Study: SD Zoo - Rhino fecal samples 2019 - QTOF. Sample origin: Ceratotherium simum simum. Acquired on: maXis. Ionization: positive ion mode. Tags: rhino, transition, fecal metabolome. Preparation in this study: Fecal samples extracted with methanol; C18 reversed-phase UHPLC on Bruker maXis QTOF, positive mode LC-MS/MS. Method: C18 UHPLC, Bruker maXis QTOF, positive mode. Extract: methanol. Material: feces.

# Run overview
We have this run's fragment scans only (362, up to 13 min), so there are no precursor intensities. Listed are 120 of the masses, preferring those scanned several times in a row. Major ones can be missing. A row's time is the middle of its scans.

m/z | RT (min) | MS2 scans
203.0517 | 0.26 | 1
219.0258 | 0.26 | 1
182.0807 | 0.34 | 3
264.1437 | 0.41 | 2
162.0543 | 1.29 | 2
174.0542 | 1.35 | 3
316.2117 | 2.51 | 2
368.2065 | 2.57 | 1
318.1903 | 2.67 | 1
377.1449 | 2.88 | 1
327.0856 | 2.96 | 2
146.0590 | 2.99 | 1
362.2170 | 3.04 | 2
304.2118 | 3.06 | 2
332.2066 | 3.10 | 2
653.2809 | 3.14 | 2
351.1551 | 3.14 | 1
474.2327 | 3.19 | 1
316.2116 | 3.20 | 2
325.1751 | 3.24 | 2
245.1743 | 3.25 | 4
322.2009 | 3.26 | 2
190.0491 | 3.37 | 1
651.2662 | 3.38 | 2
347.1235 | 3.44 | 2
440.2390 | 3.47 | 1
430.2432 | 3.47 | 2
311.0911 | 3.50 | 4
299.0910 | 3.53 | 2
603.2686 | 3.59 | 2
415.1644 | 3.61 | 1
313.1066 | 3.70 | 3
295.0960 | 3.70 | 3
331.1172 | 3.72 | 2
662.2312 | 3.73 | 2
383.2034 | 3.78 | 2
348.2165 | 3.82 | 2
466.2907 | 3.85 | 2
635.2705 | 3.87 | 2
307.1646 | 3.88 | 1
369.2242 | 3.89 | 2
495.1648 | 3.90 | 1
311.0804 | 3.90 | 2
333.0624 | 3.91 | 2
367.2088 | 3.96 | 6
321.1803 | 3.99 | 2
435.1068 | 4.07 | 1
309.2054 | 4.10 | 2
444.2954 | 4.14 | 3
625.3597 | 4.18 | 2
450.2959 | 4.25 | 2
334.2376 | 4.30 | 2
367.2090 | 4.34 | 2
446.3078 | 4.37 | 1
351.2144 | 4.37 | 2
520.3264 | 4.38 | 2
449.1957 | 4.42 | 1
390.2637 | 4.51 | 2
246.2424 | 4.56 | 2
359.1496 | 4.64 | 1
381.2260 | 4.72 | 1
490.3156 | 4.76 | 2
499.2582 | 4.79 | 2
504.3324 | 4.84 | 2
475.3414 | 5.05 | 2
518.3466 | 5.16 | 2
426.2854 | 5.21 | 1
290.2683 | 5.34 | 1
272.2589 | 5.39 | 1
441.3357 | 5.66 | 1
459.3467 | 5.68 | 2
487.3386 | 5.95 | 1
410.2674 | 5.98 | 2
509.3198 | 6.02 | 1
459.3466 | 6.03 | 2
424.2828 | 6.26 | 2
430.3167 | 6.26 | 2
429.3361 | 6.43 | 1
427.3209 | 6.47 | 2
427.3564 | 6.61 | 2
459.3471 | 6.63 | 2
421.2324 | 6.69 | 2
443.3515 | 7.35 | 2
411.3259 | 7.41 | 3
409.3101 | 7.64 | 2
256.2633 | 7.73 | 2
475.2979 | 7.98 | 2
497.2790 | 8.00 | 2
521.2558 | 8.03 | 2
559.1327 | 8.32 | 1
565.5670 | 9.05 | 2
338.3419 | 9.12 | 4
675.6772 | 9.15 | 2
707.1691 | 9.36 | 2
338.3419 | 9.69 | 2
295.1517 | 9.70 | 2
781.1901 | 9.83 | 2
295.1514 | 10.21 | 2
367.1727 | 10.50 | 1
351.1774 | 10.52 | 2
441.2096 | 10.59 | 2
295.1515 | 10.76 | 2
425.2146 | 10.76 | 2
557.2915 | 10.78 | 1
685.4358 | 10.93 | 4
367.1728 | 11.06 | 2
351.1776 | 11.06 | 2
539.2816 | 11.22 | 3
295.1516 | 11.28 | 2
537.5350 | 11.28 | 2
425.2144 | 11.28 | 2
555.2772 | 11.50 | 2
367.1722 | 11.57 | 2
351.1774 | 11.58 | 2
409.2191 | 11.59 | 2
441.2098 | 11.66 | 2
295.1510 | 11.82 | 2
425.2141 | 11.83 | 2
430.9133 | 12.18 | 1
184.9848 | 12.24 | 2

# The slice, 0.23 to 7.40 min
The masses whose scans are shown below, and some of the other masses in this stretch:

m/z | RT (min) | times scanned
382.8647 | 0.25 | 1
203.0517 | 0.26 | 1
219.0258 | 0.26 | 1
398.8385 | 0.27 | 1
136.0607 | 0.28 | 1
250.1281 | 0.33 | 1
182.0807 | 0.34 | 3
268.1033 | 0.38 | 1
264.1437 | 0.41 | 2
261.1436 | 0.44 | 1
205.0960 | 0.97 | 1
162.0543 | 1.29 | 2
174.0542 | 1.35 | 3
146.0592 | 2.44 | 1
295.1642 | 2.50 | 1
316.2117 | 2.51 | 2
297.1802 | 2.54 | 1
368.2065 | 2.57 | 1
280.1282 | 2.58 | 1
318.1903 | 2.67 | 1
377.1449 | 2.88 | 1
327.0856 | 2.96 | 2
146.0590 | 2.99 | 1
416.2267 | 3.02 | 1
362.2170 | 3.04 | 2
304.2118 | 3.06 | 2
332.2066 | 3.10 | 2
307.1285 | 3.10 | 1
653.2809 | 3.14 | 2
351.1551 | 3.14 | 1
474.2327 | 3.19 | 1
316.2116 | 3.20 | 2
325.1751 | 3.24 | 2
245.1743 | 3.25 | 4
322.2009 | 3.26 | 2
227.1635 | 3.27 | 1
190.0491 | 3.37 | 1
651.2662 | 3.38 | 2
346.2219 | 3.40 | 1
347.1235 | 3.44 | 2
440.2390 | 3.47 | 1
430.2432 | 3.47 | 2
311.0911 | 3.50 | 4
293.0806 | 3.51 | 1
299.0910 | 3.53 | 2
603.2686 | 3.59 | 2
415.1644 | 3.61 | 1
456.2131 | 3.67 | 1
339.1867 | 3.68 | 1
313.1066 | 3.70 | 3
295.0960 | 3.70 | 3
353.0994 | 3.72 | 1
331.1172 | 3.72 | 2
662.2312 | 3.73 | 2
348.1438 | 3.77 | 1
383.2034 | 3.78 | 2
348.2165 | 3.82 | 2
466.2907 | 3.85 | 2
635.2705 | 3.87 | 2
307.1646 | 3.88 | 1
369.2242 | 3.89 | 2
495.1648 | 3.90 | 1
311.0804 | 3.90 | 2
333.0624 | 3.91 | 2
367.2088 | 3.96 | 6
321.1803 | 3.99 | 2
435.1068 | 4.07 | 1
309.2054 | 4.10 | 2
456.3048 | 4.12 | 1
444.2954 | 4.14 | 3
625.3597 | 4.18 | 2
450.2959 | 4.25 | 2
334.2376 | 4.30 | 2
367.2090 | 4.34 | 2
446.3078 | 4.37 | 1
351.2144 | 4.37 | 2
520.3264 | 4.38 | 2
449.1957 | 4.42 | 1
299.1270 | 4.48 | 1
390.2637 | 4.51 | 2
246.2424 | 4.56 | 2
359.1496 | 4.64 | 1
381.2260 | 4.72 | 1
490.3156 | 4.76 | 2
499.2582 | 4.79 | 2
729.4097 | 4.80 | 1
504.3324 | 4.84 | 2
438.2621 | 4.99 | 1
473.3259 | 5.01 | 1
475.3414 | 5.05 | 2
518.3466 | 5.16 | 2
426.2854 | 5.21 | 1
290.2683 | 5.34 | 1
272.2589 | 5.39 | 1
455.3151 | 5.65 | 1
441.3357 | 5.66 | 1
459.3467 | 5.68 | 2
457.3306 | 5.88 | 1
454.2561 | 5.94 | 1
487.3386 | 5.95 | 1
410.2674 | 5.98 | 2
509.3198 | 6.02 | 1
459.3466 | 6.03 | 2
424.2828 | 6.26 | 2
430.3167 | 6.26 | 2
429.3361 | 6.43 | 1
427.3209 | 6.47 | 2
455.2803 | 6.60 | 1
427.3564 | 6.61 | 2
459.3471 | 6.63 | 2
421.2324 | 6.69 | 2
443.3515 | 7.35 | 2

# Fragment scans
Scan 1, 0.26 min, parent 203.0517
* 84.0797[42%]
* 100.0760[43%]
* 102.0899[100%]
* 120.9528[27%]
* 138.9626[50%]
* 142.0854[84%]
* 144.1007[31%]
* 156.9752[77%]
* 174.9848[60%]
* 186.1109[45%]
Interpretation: Likely inorganic or metal-containing ion. This scan alone may not settle the call.

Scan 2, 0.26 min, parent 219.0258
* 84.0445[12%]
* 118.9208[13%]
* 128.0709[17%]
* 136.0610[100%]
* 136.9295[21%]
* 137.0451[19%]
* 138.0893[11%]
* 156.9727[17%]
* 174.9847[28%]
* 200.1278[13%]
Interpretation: Likely inorganic or metal-containing ion. This scan alone may not settle the call.

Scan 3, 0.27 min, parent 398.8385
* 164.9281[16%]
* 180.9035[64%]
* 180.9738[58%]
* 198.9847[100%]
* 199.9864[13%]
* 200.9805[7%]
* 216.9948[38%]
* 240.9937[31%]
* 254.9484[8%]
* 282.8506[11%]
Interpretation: Likely inorganic or metal-containing ion.

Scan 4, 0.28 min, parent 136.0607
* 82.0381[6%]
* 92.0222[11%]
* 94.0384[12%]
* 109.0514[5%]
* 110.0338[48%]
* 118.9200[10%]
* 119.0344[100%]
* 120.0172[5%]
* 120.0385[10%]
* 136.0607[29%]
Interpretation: Losses from the precursor: NH3 to 119.0344. Tentative composition C4H10NO4+.

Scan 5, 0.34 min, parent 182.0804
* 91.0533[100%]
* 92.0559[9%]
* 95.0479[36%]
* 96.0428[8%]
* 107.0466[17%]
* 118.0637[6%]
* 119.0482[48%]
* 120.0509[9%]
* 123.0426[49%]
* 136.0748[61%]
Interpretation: Losses from the precursor: CH2O2 to 136.0748, C2H5NO2 to 107.0466. Likely Tyrosine, NC(Cc1ccc(O)cc1)C(=O)O (C9H11NO3, [M+H]+). Class: Carboxylic acids and derivatives.
Structure candidates for C9H11NO3 [M+H]+, most likely first: Tyrosine, NC(Cc1ccc(O)cc1)C(=O)O, p=0.90 | something else, p=0.10

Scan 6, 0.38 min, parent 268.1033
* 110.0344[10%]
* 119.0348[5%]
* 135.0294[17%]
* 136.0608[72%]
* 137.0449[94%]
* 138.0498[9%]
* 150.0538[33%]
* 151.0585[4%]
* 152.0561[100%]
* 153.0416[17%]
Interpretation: Losses from the precursor: C5H8O4 to 136.0608. Tentatively Adenosine, Nc1ncnc2c1ncn2C1OC(CO)C(O)C1O (C10H13N5O4, [M+H]+).
Structure candidates for C10H13N5O4 [M+H]+, most likely first: Adenosine, Nc1ncnc2c1ncn2C1OC(CO)C(O)C1O, p=0.64 | 2'-Deoxyguanosine, N=c1nc(O)c2ncn(C3CC(O)C(CO)O3)c2[nH]1, p=0.03 | something else, p=0.33

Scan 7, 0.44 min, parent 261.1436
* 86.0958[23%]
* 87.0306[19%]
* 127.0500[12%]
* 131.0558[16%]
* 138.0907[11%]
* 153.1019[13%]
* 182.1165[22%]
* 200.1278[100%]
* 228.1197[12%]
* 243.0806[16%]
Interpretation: Tentative composition C11H21N2O5+. This scan alone may not settle the call.

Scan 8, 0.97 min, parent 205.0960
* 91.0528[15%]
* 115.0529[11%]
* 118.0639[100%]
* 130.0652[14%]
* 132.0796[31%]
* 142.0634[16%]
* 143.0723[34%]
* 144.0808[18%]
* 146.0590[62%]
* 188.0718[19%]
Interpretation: Likely Tryptophan, NC(Cc1c[nH]c2ccccc12)C(=O)O (C11H12N2O2, [M+H]+).
Structure candidates for C11H12N2O2 [M+H]+, most likely first: Tryptophan, NC(Cc1c[nH]c2ccccc12)C(=O)O, p=0.71 | something else, p=0.29

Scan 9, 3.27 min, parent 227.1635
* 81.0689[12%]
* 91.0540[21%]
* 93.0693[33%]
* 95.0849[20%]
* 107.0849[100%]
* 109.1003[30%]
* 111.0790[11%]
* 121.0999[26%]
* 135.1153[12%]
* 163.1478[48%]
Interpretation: Losses from the precursor: CH2O2 + H2O to 163.1478. C13H23O3+; most likely C13H22O3 as [M+H]+. No structure assigned.

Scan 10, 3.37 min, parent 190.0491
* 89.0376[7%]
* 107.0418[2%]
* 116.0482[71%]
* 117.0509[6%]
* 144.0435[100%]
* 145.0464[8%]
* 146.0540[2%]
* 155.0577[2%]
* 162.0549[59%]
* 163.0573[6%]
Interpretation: Losses from the precursor: CH2O2 to 144.0435, C2H2O3 to 116.0482. C10H8NO3+; most likely C10H7NO3 as [M+H]+. No structure assigned.
Structure candidates for C10H7NO3 [M+H]+, most likely first: Kynurenic acid, O=C(O)c1cc(=O)c2ccccc2[nH]1, p=0.23 | 8-hydroxy-2-quinolinecarboxylic acid, O=C(O)c1ccc2cccc(O)c2n1, p=0.04 | something else, p=0.73

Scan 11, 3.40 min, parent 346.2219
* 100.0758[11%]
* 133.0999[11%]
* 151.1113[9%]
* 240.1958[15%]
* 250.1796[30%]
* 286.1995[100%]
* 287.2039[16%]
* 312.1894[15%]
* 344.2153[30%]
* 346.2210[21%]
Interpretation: Losses from the precursor: C2H4O2 to 286.1995. C17H32NO6+; most likely C17H31NO6 as [M+H]+. No structure assigned.

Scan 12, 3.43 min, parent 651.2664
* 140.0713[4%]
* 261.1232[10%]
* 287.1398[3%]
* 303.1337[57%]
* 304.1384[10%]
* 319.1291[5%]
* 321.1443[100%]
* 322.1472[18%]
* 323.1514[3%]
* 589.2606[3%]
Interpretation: Tentative composition C33H39N4O10+.

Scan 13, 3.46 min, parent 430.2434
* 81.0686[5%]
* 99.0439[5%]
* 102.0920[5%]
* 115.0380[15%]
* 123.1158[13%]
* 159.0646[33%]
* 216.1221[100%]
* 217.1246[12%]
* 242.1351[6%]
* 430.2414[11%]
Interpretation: Likely COC(=O)CCC(=O)OCCN1C(C)(C)CC(OC(=O)CCC(=O)OC)CC1(C)C (C21H35NO8, [M+H]+).
Structure candidates for C21H35NO8 [M+H]+, most likely first: COC(=O)CCC(=O)OCCN1C(C)(C)CC(OC(=O)CCC(=O)OC)CC1(C)C, p=0.77 | something else, p=0.23

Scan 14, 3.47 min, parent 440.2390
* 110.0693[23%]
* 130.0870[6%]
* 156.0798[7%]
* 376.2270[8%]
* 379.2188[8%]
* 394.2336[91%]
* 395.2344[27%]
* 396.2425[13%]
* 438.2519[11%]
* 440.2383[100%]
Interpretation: Losses from the precursor: CH2O2 to 394.2336. C21H34N3O7+; most likely C21H33N3O7 as [M+H]+. No structure assigned.

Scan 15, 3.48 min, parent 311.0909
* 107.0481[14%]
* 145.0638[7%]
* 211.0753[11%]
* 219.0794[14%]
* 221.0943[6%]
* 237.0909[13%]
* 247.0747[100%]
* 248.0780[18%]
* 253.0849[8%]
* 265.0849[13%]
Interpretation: Losses from the precursor: CH2O2 to 265.0849, CH2O2 + H2O to 247.0747, C2H2O3 to 237.0909. C18H15O5+; most likely C18H14O5 as [M+H]+. No structure assigned.

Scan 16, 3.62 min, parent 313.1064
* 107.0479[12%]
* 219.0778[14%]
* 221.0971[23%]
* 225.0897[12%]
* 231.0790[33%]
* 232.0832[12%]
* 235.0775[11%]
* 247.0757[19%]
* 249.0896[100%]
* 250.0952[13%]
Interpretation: Losses from the precursor: CH2O2 + H2O to 249.0896. C18H17O5+; most likely C18H16O5 as [M+H]+. No structure assigned.

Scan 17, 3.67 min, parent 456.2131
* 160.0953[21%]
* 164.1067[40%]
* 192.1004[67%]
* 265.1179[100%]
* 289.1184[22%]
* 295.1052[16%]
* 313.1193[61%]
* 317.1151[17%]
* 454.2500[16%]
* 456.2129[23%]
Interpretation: Tentative composition C24H30N3O6+.

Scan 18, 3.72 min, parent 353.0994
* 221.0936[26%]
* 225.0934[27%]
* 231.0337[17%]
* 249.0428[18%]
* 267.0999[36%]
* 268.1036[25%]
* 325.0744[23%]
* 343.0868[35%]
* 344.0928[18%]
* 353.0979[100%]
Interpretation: Losses from the precursor: C3H2O3 to 267.0999. Tentative composition C18H18NaO6+. This scan alone may not settle the call.

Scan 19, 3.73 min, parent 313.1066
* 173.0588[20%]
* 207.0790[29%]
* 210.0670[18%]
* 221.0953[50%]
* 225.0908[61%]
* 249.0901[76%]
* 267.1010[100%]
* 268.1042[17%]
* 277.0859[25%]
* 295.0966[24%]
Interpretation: Losses from the precursor: H2O to 295.0966, 2 H2O to 277.0859, CH2O2 to 267.1010, CH2O2 + H2O to 249.0901. C18H17O5+; most likely C18H16O5 as [M+H]+. No structure assigned.

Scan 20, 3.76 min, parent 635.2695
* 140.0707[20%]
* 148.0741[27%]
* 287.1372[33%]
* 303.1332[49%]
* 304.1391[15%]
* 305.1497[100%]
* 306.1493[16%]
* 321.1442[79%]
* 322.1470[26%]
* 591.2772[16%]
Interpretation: Losses from the precursor: CO2 to 591.2772. C33H39N4O9+; most likely C33H38N4O9 as [M+H]+. No structure assigned. This scan alone may not settle the call.

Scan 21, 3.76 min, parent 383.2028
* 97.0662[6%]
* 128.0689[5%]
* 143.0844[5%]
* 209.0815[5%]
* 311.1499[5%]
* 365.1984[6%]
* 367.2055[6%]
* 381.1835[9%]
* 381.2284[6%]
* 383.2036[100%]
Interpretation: Tentative composition C24H31O2S+. This scan alone may not settle the call.

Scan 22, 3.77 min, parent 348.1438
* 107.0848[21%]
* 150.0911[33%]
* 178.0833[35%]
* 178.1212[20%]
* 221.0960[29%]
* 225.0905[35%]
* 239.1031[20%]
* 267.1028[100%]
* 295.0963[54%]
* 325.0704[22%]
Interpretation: Tentative composition C18H22NO6+.

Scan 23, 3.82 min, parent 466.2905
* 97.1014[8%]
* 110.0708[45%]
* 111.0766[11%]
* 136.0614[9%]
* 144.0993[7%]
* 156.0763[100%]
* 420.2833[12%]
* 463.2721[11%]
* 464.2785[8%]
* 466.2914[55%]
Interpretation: Losses from the precursor: CH2O2 to 420.2833. C24H40N3O6+; most likely C24H39N3O6 as [M+H]+. No structure assigned. This scan alone may not settle the call.

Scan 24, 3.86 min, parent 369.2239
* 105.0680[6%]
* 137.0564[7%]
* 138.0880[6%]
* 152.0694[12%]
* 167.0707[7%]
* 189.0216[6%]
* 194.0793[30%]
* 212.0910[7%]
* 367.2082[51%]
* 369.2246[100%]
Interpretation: Tentative composition C18H34NaO6+. This scan alone may not settle the call.

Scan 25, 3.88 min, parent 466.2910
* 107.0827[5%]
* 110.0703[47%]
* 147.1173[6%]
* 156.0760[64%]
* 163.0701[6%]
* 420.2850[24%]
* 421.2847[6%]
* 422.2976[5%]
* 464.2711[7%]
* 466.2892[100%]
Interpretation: Losses from the precursor: CH2O2 to 420.2850. C24H40N3O6+; most likely C24H39N3O6 as [M+H]+. No structure assigned. Class: Carboxylic acids and derivatives. This scan alone may not settle the call.

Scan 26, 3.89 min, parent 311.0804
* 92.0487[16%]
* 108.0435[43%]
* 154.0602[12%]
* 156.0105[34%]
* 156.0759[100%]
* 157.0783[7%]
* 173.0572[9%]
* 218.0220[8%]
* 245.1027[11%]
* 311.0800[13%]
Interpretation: Likely Sulfadimethoxine, COc1cc(NS(=O)(=O)c2ccc(N)cc2)nc(OC)n1 (C12H14N4O4S, [M+H]+).
Structure candidates for C12H14N4O4S [M+H]+, most likely first: Sulfadimethoxine, COc1cc(NS(=O)(=O)c2ccc(N)cc2)nc(OC)n1, p=0.79 | sulphamoprine, COc1cc(OC)nc(NS(=O)(=O)c2ccc(N)cc2)n1, p=0.09 | Sulfadoxine, COc1ncnc(NS(=O)(=O)c2ccc(N)cc2)c1OC, p=0.05 | something else, p=0.07

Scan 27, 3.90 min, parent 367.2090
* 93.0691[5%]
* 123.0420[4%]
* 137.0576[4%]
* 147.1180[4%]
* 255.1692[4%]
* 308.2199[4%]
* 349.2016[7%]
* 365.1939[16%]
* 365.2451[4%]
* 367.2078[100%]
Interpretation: Tentative composition C18H32NaO6+. This scan alone may not settle the call.

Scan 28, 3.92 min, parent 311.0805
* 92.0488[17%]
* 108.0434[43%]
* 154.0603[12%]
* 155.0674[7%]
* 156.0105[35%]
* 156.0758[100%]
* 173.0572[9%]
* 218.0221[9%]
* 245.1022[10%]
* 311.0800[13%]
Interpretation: Likely Sulfadimethoxine, COc1cc(NS(=O)(=O)c2ccc(N)cc2)nc(OC)n1 (C12H14N4O4S, [M+H]+).
Structure candidates for C12H14N4O4S [M+H]+, most likely first: Sulfadimethoxine, COc1cc(NS(=O)(=O)c2ccc(N)cc2)nc(OC)n1, p=0.79 | sulphamoprine, COc1cc(OC)nc(NS(=O)(=O)c2ccc(N)cc2)n1, p=0.09 | Sulfadoxine, COc1ncnc(NS(=O)(=O)c2ccc(N)cc2)c1OC, p=0.05 | something else, p=0.07

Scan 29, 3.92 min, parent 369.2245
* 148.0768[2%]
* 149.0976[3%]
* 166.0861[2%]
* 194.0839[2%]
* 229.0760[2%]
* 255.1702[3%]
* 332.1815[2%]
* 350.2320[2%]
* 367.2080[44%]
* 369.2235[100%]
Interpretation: Tentative composition C18H34NaO6+. This scan alone may not settle the call.

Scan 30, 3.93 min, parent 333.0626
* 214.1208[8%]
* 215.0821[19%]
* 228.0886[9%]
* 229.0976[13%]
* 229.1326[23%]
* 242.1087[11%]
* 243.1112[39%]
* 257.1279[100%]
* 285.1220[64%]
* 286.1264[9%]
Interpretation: Appears at about the same time as scan 26, and together they fit one molecule, C12H14N4O4S, as [M+H]+ there and [M+Na]+ here. That would make the ion C12H14N4NaO4S+.

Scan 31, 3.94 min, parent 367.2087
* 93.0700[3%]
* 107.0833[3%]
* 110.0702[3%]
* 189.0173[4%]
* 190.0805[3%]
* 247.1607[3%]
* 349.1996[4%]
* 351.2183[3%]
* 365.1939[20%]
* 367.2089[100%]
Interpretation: Tentative composition C18H32NaO6+. This scan alone may not settle the call.

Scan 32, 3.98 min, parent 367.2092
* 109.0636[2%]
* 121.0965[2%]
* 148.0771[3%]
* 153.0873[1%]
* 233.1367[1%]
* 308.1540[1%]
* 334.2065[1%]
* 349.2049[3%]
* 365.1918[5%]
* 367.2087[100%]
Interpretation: Tentative composition C18H32NaO6+. This scan alone may not settle the call.

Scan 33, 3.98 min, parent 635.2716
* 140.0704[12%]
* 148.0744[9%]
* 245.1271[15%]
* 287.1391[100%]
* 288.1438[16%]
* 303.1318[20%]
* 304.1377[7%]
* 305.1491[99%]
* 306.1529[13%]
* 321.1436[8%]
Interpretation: C33H39N4O9+; most likely C33H38N4O9 as [M+H]+. No structure assigned.

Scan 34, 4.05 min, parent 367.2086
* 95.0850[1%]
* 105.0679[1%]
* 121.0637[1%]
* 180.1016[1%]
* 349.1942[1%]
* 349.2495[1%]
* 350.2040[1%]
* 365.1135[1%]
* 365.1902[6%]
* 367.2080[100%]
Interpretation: Losses from the precursor: H2O to 349.1942. Tentative composition C18H32NaO6+. This scan alone may not settle the call.

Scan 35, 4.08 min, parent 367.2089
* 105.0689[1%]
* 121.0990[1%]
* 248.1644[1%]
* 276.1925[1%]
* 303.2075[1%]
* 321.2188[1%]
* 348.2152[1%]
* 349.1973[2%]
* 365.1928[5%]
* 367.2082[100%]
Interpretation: Losses from the precursor: H2O to 349.1973. Tentative composition C18H32NaO6+. This scan alone may not settle the call.

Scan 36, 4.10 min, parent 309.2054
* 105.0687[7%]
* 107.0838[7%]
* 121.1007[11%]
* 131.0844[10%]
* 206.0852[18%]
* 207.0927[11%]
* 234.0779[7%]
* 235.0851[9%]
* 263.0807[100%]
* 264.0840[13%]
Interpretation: Tentative composition C18H29O4+. This scan alone may not settle the call. Much of the strong signal is not assigned to this ion.

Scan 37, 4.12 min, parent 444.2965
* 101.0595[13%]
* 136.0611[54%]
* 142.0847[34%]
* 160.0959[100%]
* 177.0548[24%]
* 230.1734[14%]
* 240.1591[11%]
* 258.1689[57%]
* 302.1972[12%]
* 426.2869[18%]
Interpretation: Losses from the precursor: H2O to 426.2869. Ion formula C23H42NO7+; adduct and structure open. This scan alone may not settle the call.

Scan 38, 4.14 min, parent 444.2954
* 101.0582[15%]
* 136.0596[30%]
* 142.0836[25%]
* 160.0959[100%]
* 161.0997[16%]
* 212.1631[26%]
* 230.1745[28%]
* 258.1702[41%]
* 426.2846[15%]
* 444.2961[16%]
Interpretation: Losses from the precursor: H2O to 426.2846. Ion formula C23H42NO7+; adduct and structure open. This scan alone may not settle the call.

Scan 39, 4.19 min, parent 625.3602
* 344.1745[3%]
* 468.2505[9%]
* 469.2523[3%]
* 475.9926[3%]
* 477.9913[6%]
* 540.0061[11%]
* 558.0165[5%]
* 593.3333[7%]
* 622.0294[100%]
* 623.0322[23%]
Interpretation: Ion formula C34H49N4O7+; adduct and structure open. This scan alone may not settle the call. Much of the strong signal is not assigned to this ion.

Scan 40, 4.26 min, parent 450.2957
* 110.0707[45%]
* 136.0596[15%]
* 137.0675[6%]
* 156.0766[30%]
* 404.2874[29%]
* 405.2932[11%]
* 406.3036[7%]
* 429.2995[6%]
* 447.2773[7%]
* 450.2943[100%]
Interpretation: Losses from the precursor: CO2 to 406.3036, CH2O2 to 404.2874. Tentative composition C24H40N3O5+.

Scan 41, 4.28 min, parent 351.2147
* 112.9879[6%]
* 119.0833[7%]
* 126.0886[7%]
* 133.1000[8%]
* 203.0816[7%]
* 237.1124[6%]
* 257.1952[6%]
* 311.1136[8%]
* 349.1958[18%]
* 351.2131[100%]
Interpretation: Ion formula C20H31O5+; adduct and structure open. This scan alone may not settle the call.

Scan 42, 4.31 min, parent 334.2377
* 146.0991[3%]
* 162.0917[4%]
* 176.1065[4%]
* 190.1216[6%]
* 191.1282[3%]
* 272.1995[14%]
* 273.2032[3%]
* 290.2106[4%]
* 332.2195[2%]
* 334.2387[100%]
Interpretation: C20H32NO3+; most likely C20H31NO3 as [M+H]+. No structure assigned.

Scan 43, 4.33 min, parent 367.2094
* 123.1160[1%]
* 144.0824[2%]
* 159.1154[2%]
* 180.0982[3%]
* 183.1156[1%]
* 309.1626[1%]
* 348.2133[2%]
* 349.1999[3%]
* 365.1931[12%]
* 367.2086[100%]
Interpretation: Tentative composition C18H32NaO6+. This scan alone may not settle the call.

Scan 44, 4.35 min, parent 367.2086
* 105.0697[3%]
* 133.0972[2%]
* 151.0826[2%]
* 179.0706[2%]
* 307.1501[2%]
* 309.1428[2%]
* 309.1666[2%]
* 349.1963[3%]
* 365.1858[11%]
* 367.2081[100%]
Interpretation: Losses from the precursor: H2O to 349.1963. Tentative composition C18H32NaO6+. This scan alone may not settle the call.

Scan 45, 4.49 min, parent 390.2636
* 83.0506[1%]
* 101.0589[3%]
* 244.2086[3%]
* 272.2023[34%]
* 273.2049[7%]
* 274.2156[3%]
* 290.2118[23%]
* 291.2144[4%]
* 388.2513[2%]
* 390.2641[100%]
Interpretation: C23H36NO4+; most likely C23H35NO4 as [M+H]+. No structure assigned.

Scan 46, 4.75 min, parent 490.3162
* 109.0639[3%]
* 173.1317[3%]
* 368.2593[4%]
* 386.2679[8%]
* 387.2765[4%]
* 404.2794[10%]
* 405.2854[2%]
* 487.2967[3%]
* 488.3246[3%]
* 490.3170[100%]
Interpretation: Tentative composition C28H44NO6+. This scan alone may not settle the call.

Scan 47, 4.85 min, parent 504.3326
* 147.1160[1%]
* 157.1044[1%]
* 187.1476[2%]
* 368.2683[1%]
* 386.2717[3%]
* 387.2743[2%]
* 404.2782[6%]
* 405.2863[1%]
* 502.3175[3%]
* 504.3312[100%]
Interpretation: Tentative composition C27H47NNaO6+. This scan alone may not settle the call.

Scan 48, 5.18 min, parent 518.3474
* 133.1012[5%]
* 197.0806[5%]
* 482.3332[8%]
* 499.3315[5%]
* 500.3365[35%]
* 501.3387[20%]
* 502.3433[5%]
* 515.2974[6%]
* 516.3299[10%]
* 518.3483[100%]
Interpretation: Losses from the precursor: H2O to 500.3365. Tentative composition C30H48NO6+. This scan alone may not settle the call.

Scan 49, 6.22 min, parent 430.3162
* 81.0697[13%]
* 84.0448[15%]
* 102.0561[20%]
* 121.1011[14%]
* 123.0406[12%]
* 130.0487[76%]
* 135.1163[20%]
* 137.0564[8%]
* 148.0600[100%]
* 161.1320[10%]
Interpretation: Tentatively 2-(12-hydroxyoctadecanoylamino)pentanedioic acid, CCCCCCC(O)CCCCCCCCCCC(=O)NC(CCC(=O)O)C(=O)O or a related isomer (C23H43NO6, [M+H]+). Class: Carboxylic acids and derivatives. This scan alone may not settle the call.
Structure candidates for C23H43NO6 [M+H]+, most likely first: 2-(12-hydroxyoctadecanoylamino)pentanedioic acid, CCCCCCC(O)CCCCCCCCCCC(=O)NC(CCC(=O)O)C(=O)O, p=0.27 | 3-hydroxyoctadecanoyl glutamic acid, CCCCCCCCCCCCCCCC(O)CC(=O)NC(CCC(=O)O)C(=O)O (in silico), p=0.05 | something else, p=0.68

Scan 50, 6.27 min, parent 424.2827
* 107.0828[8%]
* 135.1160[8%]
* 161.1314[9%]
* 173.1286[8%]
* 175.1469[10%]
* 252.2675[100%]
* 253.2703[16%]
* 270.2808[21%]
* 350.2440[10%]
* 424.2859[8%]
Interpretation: Likely the lipid LPE O-15:1 (C20H42NO6P, [M+H]+). This scan alone may not settle the call.

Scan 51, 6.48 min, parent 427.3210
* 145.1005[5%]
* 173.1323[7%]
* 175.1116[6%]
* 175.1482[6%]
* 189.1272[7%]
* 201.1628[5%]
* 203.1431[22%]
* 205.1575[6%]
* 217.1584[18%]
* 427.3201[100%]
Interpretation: C28H43O3+; most likely C28H42O3 as [M+H]+. No structure assigned.

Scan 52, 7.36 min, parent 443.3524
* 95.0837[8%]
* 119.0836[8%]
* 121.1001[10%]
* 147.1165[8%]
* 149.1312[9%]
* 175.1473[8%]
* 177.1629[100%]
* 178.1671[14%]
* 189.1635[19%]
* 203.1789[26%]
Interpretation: C29H47O3+; most likely C29H46O3 as [M+H]+. No structure assigned. Class: Prenol lipids.

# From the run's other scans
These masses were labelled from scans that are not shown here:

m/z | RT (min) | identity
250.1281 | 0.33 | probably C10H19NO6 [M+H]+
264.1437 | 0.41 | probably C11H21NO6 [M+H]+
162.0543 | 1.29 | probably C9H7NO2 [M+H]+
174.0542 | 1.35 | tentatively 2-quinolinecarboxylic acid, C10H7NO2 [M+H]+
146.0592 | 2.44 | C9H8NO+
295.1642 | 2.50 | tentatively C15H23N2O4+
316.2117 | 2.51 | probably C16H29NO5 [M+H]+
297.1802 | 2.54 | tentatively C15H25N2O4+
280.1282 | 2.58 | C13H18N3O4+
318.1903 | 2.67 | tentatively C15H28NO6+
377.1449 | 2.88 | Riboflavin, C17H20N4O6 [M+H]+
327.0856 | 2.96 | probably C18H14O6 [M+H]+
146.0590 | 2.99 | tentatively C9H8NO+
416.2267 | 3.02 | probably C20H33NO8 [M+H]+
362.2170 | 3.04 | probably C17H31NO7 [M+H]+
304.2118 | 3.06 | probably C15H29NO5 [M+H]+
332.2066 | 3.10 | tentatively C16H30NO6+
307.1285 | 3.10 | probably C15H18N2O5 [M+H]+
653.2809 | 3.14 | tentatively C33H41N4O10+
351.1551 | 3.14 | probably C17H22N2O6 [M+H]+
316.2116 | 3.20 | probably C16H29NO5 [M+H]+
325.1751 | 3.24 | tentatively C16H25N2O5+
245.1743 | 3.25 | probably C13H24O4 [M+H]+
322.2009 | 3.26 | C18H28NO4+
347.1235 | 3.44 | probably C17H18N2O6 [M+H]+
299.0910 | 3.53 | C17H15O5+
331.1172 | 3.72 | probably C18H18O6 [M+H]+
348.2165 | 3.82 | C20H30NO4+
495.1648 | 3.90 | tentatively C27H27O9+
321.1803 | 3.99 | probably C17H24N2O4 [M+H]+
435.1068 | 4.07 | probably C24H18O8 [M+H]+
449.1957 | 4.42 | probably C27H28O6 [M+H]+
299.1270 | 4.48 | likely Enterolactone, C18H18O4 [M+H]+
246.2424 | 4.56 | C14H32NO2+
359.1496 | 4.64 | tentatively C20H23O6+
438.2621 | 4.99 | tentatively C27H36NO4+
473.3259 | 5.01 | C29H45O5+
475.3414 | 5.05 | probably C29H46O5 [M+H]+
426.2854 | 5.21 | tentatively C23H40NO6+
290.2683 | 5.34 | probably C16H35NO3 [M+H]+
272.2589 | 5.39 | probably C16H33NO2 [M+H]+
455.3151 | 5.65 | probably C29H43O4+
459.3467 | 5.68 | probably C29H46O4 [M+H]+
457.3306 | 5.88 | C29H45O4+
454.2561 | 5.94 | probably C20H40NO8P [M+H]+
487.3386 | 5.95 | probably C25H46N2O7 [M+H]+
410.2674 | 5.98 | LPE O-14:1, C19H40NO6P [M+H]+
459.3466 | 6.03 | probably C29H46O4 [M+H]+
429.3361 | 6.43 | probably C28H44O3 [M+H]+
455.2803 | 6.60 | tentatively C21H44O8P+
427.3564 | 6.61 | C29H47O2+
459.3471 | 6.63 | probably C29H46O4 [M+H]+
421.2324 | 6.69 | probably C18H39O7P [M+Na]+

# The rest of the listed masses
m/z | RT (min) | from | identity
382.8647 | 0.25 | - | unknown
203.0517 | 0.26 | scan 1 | probably an inorganic or metal-containing ion
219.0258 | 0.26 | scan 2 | probably an inorganic or metal-containing ion
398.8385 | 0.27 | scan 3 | probably an inorganic or metal-containing ion
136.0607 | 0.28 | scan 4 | tentatively C4H10NO4+
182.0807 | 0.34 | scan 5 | likely Tyrosine, C9H11NO3 [M+H]+
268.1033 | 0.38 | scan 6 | tentatively Adenosine, C10H13N5O4 [M+H]+
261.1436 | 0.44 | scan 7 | tentatively C11H21N2O5+
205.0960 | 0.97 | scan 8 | likely Tryptophan, C11H12N2O2 [M+H]+
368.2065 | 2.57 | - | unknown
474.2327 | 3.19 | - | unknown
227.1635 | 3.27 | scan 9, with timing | probably [M+H-H2O]+ of the molecule that gives 245.1743 (C13H24O4)
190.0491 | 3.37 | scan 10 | probably C10H7NO3 [M+H]+
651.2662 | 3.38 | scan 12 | tentatively C33H39N4O10+
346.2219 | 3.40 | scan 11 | probably C17H31NO6 [M+H]+
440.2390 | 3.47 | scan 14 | probably C21H33N3O7 [M+H]+
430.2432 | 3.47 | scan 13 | likely COC(=O)CCC(=O)OCCN1C(C)(C)CC(OC(=O)CCC(=O)OC)CC1(C)C, C21H35NO8 [M+H]+, usually a lab contaminant
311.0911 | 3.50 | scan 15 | probably C18H14O5 [M+H]+
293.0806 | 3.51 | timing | probably [M+H-H2O]+ of the molecule that gives 311.0911 (C18H14O5)
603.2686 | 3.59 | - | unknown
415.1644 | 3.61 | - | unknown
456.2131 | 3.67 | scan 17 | tentatively C24H30N3O6+
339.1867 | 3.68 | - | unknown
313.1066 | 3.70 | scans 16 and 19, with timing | probably [M+H-H2O]+ of the molecule that gives 331.1172 (C18H18O6)
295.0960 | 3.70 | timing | probably [M+H-2H2O]+ of the molecule that gives 331.1172 (C18H18O6)
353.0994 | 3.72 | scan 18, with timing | probably [M+Na]+ of the molecule that gives 331.1172 (C18H18O6)
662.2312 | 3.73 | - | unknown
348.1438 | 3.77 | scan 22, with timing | probably [M+NH4]+ of the molecule that gives 331.1172 (C18H18O6)
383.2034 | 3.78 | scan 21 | tentatively C24H31O2S+
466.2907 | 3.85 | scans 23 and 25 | probably C24H39N3O6 [M+H]+
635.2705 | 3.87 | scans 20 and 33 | probably C33H38N4O9 [M+H]+
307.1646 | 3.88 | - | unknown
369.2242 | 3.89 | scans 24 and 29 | tentatively C18H34NaO6+
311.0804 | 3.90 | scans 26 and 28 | likely Sulfadimethoxine, C12H14N4O4S [M+H]+, often an added standard
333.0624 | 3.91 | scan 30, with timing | probably [M+Na]+ of the molecule that gives 311.0804 (likely Sulfadimethoxine), often an added standard
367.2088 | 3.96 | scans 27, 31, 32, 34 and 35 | tentatively C18H32NaO6+
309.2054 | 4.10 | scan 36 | tentatively C18H29O4+ (the spectrum may be mixed)
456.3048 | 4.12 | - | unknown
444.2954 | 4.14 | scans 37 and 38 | probably C23H42NO7+
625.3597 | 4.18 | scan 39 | probably C34H49N4O7+ (the spectrum may be mixed)
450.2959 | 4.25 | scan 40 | tentatively C24H40N3O5+
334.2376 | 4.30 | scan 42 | probably C20H31NO3 [M+H]+
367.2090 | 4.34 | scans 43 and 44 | tentatively C18H32NaO6+
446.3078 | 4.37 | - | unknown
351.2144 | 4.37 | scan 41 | probably C20H31O5+
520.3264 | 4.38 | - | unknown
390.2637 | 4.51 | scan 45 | probably C23H35NO4 [M+H]+
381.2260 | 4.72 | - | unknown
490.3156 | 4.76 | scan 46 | tentatively C28H44NO6+
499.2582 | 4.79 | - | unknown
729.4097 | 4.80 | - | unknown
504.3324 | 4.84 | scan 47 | tentatively C27H47NNaO6+
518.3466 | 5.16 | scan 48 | tentatively C30H48NO6+
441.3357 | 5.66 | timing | probably [M+H-H2O]+ of the molecule that gives 459.3467 (C29H46O4)
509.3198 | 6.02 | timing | probably [M+Na]+ of the molecule that gives 487.3386 (C25H46N2O7)
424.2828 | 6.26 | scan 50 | likely LPE O-15:1, C20H42NO6P [M+H]+
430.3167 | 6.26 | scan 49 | tentatively 2-(12-hydroxyoctadecanoylamino)pentanedioic acid or an isomer, C23H43NO6 [M+H]+
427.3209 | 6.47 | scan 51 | probably C28H42O3 [M+H]+
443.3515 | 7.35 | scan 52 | probably C29H46O3 [M+H]+

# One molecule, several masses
- At 3.25 min, 2 masses probably come from one molecule, C13H24O4: 245.1743 [M+H]+ and 227.1635 [M+H-H2O]+.
- At 3.50 min, 2 masses probably come from one molecule, C18H14O5: 311.0911 [M+H]+ and 293.0806 [M+H-H2O]+.
- At 3.72 min, 5 masses probably come from one molecule, C18H18O6: 331.1172 [M+H]+, 353.0994 [M+Na]+, 348.1438 [M+NH4]+, 313.1066 [M+H-H2O]+ and 295.0960 [M+H-2H2O]+.
- At 3.90 min, 2 masses probably come from one molecule, likely Sulfadimethoxine (C12H14N4O4S), often an added standard: 311.0804 [M+H]+ and 333.0624 [M+Na]+.
- At 5.68 min, 2 masses probably come from one molecule, C29H46O4: 459.3467 [M+H]+ and 441.3357 [M+H-H2O]+.
- At 5.95 min, 2 masses probably come from one molecule, C25H46N2O7: 487.3386 [M+H]+ and 509.3198 [M+Na]+.